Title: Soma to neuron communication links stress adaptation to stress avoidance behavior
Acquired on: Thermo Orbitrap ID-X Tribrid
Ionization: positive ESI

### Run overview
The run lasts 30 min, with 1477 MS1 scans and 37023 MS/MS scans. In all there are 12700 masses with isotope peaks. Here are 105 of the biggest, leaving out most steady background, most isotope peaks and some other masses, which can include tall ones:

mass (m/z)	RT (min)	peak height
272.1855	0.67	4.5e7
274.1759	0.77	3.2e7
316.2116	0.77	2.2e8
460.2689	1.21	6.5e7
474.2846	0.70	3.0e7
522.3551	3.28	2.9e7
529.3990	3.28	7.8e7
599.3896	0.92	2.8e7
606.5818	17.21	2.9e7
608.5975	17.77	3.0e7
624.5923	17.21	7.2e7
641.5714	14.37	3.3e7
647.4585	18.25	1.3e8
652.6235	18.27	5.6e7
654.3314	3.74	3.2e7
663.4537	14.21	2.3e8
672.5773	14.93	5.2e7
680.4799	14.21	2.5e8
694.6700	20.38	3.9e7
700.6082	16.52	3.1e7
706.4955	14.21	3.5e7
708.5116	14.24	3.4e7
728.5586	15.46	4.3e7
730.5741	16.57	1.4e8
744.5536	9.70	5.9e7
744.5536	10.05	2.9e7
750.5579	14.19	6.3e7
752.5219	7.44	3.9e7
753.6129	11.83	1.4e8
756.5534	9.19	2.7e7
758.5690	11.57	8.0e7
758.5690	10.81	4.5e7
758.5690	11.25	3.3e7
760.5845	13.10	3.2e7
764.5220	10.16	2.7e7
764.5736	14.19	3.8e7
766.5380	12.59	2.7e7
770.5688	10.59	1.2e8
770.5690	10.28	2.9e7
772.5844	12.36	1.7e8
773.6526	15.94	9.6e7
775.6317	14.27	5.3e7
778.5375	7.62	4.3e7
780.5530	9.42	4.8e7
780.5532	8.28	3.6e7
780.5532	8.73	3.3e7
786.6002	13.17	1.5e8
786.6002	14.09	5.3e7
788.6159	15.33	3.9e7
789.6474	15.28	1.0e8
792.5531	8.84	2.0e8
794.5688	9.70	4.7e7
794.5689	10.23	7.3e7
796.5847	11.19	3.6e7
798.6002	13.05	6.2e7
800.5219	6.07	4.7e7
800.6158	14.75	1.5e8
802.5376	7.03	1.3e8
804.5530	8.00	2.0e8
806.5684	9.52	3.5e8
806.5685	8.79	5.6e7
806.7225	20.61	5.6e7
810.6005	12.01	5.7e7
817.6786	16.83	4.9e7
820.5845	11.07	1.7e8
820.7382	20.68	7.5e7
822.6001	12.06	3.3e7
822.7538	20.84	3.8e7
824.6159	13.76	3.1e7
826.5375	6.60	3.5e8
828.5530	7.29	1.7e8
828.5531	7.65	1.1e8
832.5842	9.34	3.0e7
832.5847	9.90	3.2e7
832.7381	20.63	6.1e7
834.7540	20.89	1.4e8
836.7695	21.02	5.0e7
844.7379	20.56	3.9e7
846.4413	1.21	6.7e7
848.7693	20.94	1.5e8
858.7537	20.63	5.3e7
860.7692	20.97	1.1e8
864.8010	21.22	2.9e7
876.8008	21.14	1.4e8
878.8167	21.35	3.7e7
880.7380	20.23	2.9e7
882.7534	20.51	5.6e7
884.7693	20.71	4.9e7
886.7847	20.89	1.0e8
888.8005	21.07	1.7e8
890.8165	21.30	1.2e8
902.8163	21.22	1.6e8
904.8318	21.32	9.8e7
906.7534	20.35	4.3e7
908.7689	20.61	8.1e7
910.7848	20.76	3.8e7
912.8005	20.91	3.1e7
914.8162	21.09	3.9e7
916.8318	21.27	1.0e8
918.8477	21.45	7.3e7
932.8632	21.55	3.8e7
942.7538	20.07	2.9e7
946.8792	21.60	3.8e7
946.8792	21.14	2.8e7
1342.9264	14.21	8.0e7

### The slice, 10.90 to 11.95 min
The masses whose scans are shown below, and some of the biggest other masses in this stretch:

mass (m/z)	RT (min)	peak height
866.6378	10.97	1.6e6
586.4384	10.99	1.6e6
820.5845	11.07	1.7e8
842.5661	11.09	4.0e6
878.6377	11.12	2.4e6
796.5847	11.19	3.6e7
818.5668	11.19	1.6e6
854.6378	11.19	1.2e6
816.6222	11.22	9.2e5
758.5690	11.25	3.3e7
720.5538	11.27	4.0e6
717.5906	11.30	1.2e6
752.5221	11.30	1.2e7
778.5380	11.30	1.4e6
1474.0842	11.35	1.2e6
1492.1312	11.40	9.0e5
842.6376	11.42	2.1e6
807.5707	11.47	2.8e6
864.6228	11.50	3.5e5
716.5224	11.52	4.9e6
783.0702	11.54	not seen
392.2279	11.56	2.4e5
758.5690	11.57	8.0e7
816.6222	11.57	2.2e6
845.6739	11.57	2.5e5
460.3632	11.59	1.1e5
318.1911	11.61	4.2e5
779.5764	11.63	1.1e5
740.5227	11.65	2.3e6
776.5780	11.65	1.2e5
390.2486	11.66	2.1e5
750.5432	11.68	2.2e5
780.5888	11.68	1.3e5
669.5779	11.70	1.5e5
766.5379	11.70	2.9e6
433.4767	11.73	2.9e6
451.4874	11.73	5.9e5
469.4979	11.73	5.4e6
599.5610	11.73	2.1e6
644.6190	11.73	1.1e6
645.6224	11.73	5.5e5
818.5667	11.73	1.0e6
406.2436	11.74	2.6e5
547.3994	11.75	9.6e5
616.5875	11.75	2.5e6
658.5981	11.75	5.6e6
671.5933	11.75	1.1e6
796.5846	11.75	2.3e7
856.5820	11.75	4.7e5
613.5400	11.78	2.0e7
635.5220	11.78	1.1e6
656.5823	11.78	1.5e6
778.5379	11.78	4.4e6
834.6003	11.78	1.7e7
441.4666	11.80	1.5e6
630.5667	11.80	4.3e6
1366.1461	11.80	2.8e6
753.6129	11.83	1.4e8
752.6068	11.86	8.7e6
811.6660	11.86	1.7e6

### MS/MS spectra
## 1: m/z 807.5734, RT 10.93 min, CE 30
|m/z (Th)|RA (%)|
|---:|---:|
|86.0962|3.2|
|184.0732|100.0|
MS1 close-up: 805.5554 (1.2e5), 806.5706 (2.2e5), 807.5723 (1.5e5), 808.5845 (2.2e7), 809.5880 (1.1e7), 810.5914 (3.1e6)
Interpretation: Likely the lipid PC 38:6 (C46H80NO8P, [M+H]+). What was isolated is the M+1 isotope of that ion.

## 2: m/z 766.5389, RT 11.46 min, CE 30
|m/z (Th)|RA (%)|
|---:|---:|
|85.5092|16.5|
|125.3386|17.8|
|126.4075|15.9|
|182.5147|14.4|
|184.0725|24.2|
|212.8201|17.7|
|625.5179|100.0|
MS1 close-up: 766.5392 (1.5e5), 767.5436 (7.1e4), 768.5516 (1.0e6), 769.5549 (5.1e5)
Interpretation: Best ion formula, uncertain: C43H77NO8P+.
Peak formulas, by exact mass:
625.5179 = C41H69O4+
184.0725 = C5H15NO4P+

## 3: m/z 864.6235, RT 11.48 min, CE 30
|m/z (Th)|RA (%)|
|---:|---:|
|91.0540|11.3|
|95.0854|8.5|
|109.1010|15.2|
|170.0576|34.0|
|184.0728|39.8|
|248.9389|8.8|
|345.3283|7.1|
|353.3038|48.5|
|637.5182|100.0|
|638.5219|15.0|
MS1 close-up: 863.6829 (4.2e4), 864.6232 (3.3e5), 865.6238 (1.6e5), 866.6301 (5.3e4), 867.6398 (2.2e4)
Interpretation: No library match. Formula: undetermined. Fragments with one fitting formula: 109.1010 C8H13+, 95.0854 C7H11+, 91.0540 C7H7+.

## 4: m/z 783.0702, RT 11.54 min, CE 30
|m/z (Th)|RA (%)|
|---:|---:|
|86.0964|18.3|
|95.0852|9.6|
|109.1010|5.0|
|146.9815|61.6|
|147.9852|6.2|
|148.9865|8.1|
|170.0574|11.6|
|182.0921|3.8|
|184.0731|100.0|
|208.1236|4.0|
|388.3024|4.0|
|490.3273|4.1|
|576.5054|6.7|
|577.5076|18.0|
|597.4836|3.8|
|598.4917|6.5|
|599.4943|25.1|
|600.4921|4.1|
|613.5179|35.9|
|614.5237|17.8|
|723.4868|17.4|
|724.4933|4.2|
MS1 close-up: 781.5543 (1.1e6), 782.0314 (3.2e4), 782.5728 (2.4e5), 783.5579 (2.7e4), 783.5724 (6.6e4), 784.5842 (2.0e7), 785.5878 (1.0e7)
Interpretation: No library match. Formula: undetermined. Fragments with one fitting formula: 109.1010 C8H13+, 95.0852 C7H11+, 86.0964 C5H12N+.

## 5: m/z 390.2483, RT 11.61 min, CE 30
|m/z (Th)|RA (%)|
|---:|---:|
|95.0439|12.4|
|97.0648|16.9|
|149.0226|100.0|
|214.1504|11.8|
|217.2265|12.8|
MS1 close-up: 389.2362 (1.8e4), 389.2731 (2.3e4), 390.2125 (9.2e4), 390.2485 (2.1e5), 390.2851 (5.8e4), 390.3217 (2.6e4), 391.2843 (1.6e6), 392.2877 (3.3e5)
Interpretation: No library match. Formula: undetermined. Fragments with one fitting formula: 149.0226 C8H5O3+, 97.0648 C6H9O+. Commonly read as 149.0226 (phthalate), though other structures fit.

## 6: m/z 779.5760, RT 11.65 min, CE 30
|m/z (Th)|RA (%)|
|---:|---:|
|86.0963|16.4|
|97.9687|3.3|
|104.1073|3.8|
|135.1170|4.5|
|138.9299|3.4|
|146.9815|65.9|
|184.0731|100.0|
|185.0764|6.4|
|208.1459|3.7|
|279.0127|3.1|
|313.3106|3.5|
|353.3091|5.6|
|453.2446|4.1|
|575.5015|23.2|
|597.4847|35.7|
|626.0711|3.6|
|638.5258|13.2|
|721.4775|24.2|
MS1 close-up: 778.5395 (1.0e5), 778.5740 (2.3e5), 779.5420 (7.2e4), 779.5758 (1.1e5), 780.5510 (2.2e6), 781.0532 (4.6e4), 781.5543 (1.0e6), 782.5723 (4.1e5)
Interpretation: Best ion formula, uncertain: C45H81NO7P+.

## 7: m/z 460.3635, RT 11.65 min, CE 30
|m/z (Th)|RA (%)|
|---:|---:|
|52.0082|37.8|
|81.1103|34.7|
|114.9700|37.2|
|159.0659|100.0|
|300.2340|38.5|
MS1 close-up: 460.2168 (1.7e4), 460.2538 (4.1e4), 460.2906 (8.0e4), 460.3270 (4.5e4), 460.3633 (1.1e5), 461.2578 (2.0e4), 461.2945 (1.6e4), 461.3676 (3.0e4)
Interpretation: Composition C25H50NO6+; not identified further. This scan alone may not settle the call. Much of the strong signal is not assigned to this ion. The spectrum may be mixed.

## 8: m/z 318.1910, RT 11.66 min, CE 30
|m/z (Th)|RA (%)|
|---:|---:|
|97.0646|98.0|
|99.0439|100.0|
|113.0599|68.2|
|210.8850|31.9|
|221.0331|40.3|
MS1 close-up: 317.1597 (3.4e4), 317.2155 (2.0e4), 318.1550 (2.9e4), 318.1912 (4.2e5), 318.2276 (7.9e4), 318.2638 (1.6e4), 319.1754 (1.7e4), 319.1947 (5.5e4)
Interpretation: Best ion formula, uncertain: C15H28NO6+.
Peak formulas, by exact mass:
113.0599 = C6H9O2+
99.0439 = C5H7O2+
97.0646 = C6H9O+

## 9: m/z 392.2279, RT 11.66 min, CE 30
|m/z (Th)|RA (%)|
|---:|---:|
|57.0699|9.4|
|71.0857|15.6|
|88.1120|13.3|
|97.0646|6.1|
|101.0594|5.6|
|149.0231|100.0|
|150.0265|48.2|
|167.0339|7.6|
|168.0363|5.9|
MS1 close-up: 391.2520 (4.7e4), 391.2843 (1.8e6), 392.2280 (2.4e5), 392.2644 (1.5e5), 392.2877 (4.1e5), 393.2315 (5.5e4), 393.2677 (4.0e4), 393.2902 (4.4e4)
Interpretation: Best ion formula, uncertain: C18H34NO8+. The call may need more than this one scan. The spectrum may be mixed.
Peak formulas, by exact mass:
167.0339 = C8H7O4+
149.0231 = C8H5O3+
101.0594 = C5H9O2+
97.0646 = C6H9O+
71.0857 = C5H11+
57.0699 = C4H9+

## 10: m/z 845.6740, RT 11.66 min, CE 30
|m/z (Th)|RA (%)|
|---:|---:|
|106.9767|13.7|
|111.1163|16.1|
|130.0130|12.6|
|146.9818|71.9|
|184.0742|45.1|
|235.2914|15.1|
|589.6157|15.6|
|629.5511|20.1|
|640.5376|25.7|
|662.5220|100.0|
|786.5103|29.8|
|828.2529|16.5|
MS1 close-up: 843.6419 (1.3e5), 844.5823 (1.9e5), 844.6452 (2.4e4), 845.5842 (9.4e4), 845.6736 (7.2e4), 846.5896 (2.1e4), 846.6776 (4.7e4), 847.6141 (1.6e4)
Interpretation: Best ion formula, uncertain: C47H94N2O8P+. This scan alone may not settle the call. The spectrum may be mixed.

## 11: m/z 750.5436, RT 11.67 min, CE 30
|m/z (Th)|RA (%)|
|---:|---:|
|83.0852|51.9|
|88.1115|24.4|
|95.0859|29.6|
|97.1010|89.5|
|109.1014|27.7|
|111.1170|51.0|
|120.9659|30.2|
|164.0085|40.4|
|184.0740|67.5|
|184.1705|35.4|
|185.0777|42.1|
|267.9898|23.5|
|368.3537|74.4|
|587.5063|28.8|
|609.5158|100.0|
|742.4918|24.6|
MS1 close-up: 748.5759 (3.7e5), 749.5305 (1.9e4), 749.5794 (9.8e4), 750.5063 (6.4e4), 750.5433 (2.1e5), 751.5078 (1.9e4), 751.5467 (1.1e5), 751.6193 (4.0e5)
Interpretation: Best ion formula, uncertain: C43H77NO7P+. This scan alone may not settle the call.
Peak formulas, by exact mass:
587.5063 = C41H65NO+•
111.1170 = C8H15+
109.1014 = C8H13+
97.1010 = C7H13+
95.0859 = C7H11+
88.1115 = C5H14N+
83.0852 = C6H11+

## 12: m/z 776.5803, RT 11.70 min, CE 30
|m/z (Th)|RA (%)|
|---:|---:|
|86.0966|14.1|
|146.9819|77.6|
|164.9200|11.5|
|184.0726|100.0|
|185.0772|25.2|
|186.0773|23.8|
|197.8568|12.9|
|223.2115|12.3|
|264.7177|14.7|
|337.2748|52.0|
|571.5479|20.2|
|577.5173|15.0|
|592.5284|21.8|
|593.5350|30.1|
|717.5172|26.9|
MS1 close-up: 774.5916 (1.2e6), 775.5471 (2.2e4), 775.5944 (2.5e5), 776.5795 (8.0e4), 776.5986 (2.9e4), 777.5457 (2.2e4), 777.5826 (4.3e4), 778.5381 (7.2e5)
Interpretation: Tentatively the lipid PC 34:1;O (C42H82NO9P, [M+H]+).
Peak formulas, by exact mass:
592.5284 = C37H70NO4+
577.5173 = C37H69O4+
337.2748 = C24H35N+•
184.0726 = C5H15NO4P+
86.0966 = C5H12N+

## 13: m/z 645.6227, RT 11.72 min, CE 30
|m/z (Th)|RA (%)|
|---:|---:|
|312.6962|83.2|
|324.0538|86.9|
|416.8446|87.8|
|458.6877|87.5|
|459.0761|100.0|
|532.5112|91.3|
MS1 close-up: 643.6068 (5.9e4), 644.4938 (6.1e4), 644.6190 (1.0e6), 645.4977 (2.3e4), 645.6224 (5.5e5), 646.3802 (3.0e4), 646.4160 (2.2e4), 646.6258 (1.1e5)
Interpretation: Likely inorganic or metal-containing ion.

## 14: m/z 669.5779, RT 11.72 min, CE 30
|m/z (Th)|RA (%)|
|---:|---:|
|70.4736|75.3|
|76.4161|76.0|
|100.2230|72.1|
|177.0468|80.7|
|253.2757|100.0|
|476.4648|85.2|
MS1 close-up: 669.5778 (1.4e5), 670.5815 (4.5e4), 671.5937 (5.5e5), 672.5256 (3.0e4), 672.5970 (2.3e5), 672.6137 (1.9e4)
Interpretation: Best ion formula, uncertain: C39H77N2O6+. This ion alone may not settle the call. Much of the strong signal is not assigned to this ion.

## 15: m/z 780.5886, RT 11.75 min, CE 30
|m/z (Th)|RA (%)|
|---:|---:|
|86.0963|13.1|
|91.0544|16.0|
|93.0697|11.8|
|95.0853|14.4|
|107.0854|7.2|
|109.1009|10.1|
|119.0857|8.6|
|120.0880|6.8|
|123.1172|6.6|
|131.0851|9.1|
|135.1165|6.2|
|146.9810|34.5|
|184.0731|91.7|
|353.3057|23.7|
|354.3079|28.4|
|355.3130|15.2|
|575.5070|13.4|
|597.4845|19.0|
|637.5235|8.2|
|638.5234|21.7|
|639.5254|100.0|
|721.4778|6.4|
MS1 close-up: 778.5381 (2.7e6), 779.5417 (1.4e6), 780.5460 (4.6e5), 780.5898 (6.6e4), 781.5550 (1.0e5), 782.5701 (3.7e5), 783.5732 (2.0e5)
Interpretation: Best ion formula, uncertain: C45H83NO7P+. The spectrum may be mixed.
Peak formulas, by exact mass:
597.4845 = C32H70O7P+
184.0731 = C5H15NO4P+
135.1165 = C10H15+
131.0851 = C10H11+
123.1172 = C9H15+
119.0857 = C9H11+
109.1009 = C8H13+
107.0854 = C8H11+
95.0853 = C7H11+
93.0697 = C7H9+
91.0544 = C7H7+
86.0963 = C5H12N+

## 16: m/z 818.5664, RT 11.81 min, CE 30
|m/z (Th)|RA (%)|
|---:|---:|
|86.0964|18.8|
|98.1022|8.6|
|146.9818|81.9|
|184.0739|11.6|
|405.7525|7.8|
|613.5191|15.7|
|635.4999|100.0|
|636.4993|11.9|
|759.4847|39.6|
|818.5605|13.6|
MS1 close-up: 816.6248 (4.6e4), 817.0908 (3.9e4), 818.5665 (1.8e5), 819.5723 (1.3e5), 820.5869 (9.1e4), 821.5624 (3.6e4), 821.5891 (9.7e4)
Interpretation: Best ion formula, uncertain: C45H82NNaO8P+. Class: Glycerophospholipids.
Peak formulas, by exact mass:
818.5605 = C45H82NNaO8P+ precursor
613.5191 = C40H69O4+
184.0739 = C5H15NO4P+
146.9818 = C2H5NaO4P+
86.0964 = C5H12N+

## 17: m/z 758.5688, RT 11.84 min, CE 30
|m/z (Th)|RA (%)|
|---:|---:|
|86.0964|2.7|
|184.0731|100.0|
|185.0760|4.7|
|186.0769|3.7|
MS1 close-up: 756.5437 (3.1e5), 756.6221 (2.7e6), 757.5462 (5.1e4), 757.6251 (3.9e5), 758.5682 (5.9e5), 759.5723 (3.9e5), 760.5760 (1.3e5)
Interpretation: phosphatidylcholine; PC 34:2; C42H80NO8P; [M+H]+.
Peak formulas, by exact mass:
184.0731 = C5H15NO4P+

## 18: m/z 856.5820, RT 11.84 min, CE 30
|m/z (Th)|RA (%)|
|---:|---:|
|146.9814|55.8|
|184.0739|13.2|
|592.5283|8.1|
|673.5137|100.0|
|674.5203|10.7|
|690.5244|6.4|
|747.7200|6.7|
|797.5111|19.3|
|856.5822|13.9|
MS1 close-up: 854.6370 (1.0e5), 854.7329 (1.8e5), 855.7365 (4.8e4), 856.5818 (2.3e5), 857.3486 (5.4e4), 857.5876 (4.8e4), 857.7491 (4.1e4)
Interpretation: Ion C48H84NNaO8P+, likely [M+Na]+ of C48H84NO8P; structure open.
Peak formulas, by exact mass:
856.5822 = C48H84NNaO8P+ precursor
592.5283 = C37H70NO4+
146.9814 = C2H5NaO4P+

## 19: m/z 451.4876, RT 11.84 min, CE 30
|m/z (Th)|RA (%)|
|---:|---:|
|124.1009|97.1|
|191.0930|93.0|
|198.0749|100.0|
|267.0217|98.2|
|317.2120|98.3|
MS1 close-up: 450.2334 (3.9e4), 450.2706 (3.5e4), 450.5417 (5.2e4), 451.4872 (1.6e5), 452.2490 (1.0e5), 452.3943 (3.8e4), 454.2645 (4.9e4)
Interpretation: Composition C31H63O+; not identified further. This scan alone may not settle the call. Much of the strong signal is not assigned to this ion.

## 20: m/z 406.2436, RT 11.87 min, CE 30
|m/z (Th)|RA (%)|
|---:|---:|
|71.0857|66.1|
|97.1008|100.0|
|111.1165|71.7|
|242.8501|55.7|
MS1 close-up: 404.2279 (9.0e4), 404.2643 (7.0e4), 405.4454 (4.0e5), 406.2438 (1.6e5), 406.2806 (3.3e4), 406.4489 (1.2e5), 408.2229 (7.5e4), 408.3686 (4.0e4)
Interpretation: Best ion formula, uncertain: C19H36NO8+. This scan alone may not settle the call. The spectrum may be mixed.
Peak formulas, by exact mass:
111.1165 = C8H15+
97.1008 = C7H13+
71.0857 = C5H11+

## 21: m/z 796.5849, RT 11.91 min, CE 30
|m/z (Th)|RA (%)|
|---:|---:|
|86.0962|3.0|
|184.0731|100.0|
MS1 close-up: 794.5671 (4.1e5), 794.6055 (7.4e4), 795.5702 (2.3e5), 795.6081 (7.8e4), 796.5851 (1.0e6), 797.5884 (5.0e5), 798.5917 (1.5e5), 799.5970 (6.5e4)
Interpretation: Composition C45H83NO8P+; not identified further.
Peak formulas, by exact mass:
184.0731 = C5H15NO4P+

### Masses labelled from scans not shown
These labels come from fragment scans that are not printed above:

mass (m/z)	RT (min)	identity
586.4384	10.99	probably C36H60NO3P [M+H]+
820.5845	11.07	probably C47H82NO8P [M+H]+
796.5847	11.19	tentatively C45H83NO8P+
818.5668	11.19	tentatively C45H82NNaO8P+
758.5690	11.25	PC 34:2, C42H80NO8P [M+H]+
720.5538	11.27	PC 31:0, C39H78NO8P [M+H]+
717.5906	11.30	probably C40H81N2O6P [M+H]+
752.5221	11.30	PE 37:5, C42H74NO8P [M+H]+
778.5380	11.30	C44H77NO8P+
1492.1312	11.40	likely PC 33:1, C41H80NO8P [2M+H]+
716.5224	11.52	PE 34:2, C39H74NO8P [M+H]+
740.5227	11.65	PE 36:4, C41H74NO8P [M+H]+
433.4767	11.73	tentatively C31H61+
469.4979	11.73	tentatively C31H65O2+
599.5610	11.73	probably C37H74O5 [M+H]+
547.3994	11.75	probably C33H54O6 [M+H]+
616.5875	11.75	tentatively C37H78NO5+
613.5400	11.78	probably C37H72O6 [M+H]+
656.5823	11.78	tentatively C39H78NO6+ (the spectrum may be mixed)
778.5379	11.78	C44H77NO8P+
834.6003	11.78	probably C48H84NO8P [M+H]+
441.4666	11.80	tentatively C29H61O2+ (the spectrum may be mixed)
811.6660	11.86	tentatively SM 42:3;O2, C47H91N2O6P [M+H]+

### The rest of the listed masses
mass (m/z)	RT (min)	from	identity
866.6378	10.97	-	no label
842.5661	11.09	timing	probably [M+Na]+ of the molecule that gives 820.5845 (C47H82NO8P)
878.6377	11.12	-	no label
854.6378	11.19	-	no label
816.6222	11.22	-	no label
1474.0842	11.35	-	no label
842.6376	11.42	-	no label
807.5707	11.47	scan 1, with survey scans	probably an isotope peak of 806.5673
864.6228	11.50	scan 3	no label
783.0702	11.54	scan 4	no label
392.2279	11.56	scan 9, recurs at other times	tentatively C18H34NO8+ (the spectrum may be mixed) (perhaps background, or a peak's tail)
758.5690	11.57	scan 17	PC 34:2, C42H80NO8P [M+H]+
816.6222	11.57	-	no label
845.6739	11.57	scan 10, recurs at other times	tentatively C47H94N2O8P+ (the spectrum may be mixed) (perhaps background, or a peak's tail)
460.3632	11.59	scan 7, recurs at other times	probably C25H50NO6+ (the spectrum may be mixed) (perhaps background, or a peak's tail)
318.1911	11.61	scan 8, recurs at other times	tentatively C15H28NO6+ (perhaps background, or a peak's tail)
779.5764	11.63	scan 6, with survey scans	probably an isotope peak of 778.5736
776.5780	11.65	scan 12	tentatively PC 34:1;O, C42H82NO9P [M+H]+
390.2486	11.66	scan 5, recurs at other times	no label (perhaps background, or a peak's tail)
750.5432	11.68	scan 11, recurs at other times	tentatively C43H77NO7P+ (perhaps background, or a peak's tail)
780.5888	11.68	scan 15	tentatively C45H83NO7P+ (the spectrum may be mixed)
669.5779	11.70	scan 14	tentatively C39H77N2O6+ (the spectrum may be mixed)
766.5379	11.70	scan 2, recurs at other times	tentatively C43H77NO8P+ (perhaps background, or a peak's tail)
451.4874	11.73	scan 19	probably C31H63O+ (the spectrum may be mixed)
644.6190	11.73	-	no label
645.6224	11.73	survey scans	probably an isotope peak of 644.6190
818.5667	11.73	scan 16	tentatively C45H82NNaO8P+
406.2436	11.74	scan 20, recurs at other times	tentatively C19H36NO8+ (the spectrum may be mixed) (perhaps background, or a peak's tail)
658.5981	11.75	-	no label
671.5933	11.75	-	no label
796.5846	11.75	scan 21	C45H83NO8P+
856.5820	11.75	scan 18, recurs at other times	probably C48H84NO8P [M+Na]+ (perhaps background, or a peak's tail)
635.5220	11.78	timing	probably [M+Na]+ of the molecule that gives 613.5400 (C37H72O6)
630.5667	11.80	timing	probably [M+NH4]+ of the molecule that gives 613.5400 (C37H72O6)
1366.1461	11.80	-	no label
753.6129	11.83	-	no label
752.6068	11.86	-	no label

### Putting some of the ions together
- At 11.07 min, 2 masses probably come from one molecule, C47H82NO8P: 820.5845 [M+H]+ and 842.5661 [M+Na]+.
- At 11.78 min, 3 masses probably come from one molecule, C37H72O6: 613.5400 [M+H]+, 635.5220 [M+Na]+ and 630.5667 [M+NH4]+.